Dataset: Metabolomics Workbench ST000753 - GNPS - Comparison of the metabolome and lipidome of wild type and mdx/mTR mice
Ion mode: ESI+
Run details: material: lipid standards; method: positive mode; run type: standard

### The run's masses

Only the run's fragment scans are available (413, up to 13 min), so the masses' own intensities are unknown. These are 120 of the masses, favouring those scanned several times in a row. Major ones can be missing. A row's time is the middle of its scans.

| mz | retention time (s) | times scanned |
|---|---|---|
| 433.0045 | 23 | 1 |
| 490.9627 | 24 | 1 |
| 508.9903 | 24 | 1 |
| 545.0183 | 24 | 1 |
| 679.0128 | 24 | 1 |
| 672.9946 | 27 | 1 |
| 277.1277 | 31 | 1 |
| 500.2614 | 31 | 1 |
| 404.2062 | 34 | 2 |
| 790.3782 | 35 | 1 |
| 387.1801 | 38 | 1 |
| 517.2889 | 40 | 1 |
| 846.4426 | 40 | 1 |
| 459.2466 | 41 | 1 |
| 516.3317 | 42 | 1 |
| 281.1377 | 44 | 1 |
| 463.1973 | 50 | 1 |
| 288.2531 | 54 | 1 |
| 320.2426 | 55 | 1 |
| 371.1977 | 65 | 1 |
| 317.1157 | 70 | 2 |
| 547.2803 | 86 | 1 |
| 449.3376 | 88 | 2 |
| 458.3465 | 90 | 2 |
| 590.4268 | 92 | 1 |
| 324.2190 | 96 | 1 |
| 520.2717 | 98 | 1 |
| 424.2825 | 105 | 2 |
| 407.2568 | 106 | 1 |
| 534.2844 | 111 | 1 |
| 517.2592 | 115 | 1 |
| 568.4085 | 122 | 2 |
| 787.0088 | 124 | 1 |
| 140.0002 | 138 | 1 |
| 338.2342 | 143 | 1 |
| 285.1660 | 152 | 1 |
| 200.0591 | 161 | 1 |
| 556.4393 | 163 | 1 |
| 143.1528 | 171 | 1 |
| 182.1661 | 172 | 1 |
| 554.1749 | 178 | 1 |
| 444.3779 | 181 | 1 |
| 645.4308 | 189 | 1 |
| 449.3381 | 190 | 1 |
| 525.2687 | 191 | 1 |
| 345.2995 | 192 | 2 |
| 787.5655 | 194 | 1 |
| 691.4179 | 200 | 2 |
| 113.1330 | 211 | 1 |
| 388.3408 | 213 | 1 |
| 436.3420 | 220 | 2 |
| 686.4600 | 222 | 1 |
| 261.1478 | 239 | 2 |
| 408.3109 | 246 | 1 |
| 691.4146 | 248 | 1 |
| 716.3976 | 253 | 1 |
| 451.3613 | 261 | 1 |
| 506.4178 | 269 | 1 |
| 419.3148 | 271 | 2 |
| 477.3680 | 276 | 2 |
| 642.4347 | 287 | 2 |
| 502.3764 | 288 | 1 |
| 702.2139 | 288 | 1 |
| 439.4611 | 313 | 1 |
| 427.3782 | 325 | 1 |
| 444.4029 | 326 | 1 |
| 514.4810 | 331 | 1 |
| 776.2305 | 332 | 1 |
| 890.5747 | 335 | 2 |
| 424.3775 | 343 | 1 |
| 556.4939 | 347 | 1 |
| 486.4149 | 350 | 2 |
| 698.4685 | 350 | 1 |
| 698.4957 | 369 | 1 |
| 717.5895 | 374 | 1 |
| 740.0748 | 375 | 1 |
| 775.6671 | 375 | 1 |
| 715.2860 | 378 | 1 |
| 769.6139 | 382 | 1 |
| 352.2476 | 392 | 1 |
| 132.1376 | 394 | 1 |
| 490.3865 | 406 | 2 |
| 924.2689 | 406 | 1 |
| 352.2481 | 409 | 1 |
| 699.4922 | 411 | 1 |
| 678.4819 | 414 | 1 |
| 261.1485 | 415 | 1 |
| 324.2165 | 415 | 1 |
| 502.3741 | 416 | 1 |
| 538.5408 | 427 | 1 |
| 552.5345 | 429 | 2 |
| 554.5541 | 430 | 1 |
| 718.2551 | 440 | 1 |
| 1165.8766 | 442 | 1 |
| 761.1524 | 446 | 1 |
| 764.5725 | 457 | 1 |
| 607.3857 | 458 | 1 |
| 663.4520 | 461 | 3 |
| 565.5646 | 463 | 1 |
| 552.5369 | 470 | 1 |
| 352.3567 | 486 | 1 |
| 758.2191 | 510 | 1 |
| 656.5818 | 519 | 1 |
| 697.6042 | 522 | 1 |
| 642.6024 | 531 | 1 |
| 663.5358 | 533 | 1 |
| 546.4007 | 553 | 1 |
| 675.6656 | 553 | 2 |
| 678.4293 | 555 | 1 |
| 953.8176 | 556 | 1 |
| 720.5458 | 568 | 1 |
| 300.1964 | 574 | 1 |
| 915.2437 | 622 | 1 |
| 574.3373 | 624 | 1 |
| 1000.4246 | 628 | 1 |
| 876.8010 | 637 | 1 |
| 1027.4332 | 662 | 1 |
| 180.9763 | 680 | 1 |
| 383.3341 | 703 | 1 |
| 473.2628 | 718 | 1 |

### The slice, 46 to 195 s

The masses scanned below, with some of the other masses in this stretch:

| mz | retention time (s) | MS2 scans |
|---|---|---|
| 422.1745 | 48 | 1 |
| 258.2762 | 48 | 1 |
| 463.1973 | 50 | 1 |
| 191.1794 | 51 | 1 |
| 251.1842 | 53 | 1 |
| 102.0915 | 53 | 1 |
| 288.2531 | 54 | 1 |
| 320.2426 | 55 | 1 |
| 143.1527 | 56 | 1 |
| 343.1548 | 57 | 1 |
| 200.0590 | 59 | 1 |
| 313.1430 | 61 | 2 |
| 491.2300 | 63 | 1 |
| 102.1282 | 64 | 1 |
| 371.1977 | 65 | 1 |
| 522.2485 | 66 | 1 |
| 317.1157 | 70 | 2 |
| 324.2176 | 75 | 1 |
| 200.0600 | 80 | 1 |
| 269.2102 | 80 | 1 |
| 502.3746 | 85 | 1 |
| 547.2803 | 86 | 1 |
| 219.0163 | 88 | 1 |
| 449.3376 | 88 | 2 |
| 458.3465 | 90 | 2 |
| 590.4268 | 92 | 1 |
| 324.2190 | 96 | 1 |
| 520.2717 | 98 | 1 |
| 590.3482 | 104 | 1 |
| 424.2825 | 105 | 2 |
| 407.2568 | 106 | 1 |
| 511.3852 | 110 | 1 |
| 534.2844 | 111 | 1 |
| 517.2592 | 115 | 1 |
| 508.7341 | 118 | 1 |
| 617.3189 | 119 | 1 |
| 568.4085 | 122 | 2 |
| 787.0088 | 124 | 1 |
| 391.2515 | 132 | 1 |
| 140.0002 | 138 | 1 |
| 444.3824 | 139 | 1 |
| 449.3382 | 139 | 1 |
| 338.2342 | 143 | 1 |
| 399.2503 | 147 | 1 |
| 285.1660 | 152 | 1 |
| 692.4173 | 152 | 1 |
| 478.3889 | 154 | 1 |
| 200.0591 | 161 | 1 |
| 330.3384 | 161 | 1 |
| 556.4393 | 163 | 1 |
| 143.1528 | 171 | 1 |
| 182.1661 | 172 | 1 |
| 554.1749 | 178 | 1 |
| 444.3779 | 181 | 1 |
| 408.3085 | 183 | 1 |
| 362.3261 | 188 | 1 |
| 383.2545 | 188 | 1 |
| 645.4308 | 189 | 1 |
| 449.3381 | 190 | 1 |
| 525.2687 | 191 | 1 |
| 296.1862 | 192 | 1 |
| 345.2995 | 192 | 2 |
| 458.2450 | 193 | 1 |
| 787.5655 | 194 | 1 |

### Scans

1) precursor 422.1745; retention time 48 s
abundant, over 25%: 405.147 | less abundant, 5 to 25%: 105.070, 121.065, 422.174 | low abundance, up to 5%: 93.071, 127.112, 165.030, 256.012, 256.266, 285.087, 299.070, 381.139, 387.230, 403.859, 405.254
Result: Precursor loses NH3 to 405.147. Ranked ion formulas (unconfirmed): C20H28N3O5S+, score 0.56. If C20H28N3O5S+: peaks explained: 405.147 C20H25N2O5S+, 121.065 C8H9O+, 105.070 C8H9+.

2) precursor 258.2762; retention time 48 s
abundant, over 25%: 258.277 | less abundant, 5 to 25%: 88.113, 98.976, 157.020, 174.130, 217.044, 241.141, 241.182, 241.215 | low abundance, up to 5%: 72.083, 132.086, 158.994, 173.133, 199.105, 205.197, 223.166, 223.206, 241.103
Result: No confident match or formula.

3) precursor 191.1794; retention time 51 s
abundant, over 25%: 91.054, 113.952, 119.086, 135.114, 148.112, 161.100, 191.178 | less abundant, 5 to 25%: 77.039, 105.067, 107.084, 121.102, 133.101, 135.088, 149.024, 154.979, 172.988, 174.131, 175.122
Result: Fragments with one fitting formula: 133.101 C10H13+, 121.102 C9H13+, 119.086 C9H11+, 91.054 C7H7+, 77.039 C6H5+. Often a marker: 91.054 (benzyl or tropylium); isomers are possible.

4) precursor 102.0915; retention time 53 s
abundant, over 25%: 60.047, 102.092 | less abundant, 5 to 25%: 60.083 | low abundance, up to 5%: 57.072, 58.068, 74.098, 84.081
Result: Tentative composition C5H12NO+.

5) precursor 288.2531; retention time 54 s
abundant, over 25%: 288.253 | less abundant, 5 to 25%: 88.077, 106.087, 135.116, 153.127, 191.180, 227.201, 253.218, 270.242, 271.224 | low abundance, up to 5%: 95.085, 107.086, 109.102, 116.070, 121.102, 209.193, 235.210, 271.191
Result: Ion formula C16H34NO3+; adduct and structure open.

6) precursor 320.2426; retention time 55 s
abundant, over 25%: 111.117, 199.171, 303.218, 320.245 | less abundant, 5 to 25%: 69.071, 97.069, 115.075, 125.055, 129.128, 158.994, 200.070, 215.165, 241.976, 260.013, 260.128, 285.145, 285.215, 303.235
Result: Tentative composition C16H34NO5+.

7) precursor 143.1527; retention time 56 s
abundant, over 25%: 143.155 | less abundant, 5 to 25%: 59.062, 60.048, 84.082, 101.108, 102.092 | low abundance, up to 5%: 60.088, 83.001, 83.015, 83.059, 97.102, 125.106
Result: Unassigned.

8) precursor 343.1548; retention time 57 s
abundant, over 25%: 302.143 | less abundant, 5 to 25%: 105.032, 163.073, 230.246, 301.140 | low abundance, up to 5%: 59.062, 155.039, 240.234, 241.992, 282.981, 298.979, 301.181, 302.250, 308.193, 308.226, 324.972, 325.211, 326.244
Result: Tentative composition C20H23O5+. A better scan would help confirm this. Some main peaks are unassigned, so the spectrum may be mixed.

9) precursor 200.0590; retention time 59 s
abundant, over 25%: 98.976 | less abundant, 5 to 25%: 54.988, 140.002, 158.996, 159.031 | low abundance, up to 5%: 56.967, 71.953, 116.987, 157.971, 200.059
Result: Likely calcium adduct ion: CaC7H14NO3+. (p = 0.58)

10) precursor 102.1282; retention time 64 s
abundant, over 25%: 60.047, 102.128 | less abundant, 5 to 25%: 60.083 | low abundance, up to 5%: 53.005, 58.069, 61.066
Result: Tentative composition C6H16N+.

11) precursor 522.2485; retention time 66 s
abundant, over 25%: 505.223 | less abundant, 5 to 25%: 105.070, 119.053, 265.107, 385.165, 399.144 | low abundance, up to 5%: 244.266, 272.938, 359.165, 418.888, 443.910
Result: Precursor loses NH3 to 505.223. Ranked ion formulas (unconfirmed): C30H36NO7+, score 0.51; C25H41NNaO7S+, score 0.20. Top candidate: [M+NH4]+ of C30H32O7. If C30H36NO7+: peaks explained: 505.223 C30H33O7+, 399.144 C22H23O7+, 385.165 C22H25O6+, 265.107 C14H17O5+, 105.070 C8H9+.

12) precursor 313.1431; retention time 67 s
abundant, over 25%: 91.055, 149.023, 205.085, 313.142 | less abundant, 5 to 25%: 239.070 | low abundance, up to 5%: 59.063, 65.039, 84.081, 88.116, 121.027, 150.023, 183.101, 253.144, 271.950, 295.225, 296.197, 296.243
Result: [M+H]+ of C19H20O4; probably Benzyl butyl phthalate, CCCCOC(=O)c1ccccc1C(=O)OCc1ccccc1 or a near isomer. (p = 0.81). Class: Benzene and substituted derivatives.
Candidates for C19H20O4 [M+H]+, with the chance of each:
  Benzyl butyl phthalate, CCCCOC(=O)c1ccccc1C(=O)OCc1ccccc1 (0.45)
  none of these (0.55)
Peak assignments:
  149.023 C8H5O3+ (C11H16O lost)
  205.085 C12H13O3+ (C7H8O lost)
  239.070 C15H11O3+ (C4H10O lost)
  313.142 precursor

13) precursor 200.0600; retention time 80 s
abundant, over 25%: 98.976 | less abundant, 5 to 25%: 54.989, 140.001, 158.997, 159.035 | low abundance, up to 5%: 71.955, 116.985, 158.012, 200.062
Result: Likely calcium adduct ion: CaC7H14NO3+. (p = 0.58)

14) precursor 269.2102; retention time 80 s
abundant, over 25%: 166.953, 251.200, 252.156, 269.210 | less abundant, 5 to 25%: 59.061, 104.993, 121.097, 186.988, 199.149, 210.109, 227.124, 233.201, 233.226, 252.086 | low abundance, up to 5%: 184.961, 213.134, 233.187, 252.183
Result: Tentative composition C16H29O3+.

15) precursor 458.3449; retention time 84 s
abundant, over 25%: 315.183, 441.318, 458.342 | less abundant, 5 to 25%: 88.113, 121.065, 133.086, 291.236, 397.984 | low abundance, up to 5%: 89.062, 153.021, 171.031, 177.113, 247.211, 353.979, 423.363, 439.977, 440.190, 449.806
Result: Precursor loses NH3 to 441.318. Fragments with one fitting formula: 121.065 C8H9O+.

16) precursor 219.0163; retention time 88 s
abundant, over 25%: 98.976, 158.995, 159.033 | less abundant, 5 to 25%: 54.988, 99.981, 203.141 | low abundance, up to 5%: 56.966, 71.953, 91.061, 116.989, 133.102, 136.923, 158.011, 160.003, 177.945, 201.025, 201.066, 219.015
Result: Reads as metal adduct ion. (p = 0.66)

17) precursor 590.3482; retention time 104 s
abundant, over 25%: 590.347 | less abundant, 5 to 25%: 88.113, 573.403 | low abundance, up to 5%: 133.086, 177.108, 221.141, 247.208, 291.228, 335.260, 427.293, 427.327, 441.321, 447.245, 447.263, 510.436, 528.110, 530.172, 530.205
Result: Fragments with one fitting formula: 133.086 C6H13O3+, 88.113 C5H14N+.

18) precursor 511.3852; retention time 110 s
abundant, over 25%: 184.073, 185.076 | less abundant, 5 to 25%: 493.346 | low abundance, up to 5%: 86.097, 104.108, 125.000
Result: C25H56N2O6P+; most likely C25H52NO6P as [M+NH4]+. No structure assigned. (p = 0.74). Class: Glycerophospholipids.
Peak assignments:
  184.073 C5H15NO4P+

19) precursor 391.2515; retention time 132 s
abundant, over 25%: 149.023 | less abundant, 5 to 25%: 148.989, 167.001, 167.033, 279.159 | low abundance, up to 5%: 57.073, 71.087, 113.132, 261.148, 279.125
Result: Ranked ion formulas (unconfirmed): C20H39O5S+, score 0.09.

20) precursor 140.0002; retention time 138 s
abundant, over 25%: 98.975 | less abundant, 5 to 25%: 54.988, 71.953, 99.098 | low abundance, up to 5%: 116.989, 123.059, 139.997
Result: Reads as inorganic or metal-containing ion. (p = 0.80)

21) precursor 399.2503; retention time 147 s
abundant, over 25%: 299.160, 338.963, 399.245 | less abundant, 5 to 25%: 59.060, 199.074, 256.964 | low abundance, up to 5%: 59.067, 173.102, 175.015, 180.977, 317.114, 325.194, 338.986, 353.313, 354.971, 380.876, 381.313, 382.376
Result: Fragments with one fitting formula: 173.102 C6H13N4O2+, 59.060 C2H7N2+.

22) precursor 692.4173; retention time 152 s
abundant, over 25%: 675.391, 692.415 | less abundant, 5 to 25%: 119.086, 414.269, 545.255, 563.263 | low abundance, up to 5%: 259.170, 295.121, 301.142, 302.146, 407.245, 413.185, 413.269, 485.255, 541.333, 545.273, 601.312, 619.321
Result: Precursor loses NH3 to 675.391. Fragments with one fitting formula: 119.086 C9H11+.

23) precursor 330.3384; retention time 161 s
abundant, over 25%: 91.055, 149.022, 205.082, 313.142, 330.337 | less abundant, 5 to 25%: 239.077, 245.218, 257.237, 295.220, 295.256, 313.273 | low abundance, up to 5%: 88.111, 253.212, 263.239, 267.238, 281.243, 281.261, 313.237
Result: Tentative composition C20H44NO2+. Some main peaks are unassigned, so the spectrum may be mixed.

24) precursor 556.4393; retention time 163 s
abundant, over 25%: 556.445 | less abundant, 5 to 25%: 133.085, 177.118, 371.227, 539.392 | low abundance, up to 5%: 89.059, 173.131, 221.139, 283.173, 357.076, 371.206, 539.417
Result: Tentatively Octaethylene glycol monododecyl ether, CCCCCCCCCCCCOCCOCCOCCOCCOCCOCCOCCOCCO or a related isomer (C28H58O9, [M+NH4]+). (p = 0.52). Class: Organooxygen compounds.
Peak assignments:
  89.059 C4H9O2+
  133.085 C6H13O3+
  173.131 C13H17+
  221.139 C10H21O5+
  283.173 C12H27O7+
  371.227 C16H35O9+ (C12H27N lost)
  539.417 C28H59O9+ (NH3 lost)
  556.445 precursor

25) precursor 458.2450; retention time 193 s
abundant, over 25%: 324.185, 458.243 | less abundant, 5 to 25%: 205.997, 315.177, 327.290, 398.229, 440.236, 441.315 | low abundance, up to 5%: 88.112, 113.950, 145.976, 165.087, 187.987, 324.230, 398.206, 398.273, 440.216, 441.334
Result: Precursor loses H2O to 440.236. Fragments with one fitting formula: 88.112 C5H14N+.

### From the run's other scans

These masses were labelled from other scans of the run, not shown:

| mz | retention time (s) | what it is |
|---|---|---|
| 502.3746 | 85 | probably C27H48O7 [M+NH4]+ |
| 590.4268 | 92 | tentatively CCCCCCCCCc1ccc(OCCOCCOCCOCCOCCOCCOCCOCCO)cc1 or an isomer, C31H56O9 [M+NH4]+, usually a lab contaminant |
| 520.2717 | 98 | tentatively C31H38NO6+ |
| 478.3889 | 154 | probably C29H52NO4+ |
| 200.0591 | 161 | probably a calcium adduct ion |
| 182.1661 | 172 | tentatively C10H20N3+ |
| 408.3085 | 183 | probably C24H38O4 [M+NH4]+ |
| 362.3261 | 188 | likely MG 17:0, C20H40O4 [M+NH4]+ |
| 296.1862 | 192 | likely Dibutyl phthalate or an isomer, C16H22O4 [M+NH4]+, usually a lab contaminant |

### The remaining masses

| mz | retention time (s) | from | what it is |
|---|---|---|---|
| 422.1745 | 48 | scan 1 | unassigned |
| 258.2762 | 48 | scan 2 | unassigned |
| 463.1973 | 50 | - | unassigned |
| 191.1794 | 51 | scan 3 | unassigned |
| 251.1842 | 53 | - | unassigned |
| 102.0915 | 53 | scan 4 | tentatively C5H12NO+ |
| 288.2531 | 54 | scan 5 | probably C16H34NO3+ |
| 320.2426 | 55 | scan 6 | tentatively C16H34NO5+ |
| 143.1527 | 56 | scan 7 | unassigned |
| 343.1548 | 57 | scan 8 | tentatively C20H23O5+ (the spectrum may be mixed) |
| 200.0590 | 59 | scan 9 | probably a calcium adduct ion |
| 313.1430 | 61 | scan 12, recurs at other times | likely Benzyl butyl phthalate or an isomer, C19H20O4 [M+H]+, usually a lab contaminant (perhaps background, or a peak's tail) |
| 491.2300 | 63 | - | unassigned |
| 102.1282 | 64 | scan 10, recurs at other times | tentatively C6H16N+ (perhaps background, or a peak's tail) |
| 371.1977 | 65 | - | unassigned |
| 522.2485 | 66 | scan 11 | unassigned |
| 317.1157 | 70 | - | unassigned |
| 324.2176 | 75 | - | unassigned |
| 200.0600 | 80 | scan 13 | probably a calcium adduct ion |
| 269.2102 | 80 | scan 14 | tentatively C16H29O3+ |
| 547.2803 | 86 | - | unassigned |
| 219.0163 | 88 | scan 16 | probably a metal adduct ion |
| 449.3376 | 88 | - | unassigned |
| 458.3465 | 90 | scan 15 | unassigned |
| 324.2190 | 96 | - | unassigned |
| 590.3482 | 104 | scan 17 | unassigned |
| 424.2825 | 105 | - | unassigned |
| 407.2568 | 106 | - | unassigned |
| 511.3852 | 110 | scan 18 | probably C25H52NO6P [M+NH4]+ |
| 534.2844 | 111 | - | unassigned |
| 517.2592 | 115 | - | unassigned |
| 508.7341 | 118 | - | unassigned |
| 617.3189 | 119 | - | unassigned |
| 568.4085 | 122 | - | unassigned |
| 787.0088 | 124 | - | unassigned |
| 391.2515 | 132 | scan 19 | unassigned |
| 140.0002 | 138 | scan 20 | probably an inorganic or metal-containing ion |
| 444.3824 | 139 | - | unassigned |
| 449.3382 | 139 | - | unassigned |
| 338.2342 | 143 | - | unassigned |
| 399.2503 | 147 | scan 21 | unassigned |
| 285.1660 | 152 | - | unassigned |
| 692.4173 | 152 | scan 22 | unassigned |
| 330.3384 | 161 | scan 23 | tentatively C20H44NO2+ (the spectrum may be mixed) |
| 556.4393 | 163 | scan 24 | tentatively Octaethylene glycol monododecyl ether or an isomer, C28H58O9 [M+NH4]+, usually a lab contaminant |
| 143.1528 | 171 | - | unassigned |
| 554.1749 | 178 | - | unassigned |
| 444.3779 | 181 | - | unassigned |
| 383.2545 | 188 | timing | probably [M+K]+ of the molecule that gives 362.3261 (likely MG 17:0) |
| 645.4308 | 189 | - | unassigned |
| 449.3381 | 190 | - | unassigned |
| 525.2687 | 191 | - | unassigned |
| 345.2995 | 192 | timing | probably [M+H]+ of the molecule that gives 362.3261 (likely MG 17:0) |
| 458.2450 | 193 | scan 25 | unassigned |
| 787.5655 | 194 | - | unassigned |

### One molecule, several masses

- At 188 s, 3 masses probably come from one molecule, likely MG 17:0 (C20H40O4): 362.3261 [M+NH4]+, 345.2995 [M+H]+ and 383.2545 [M+K]+.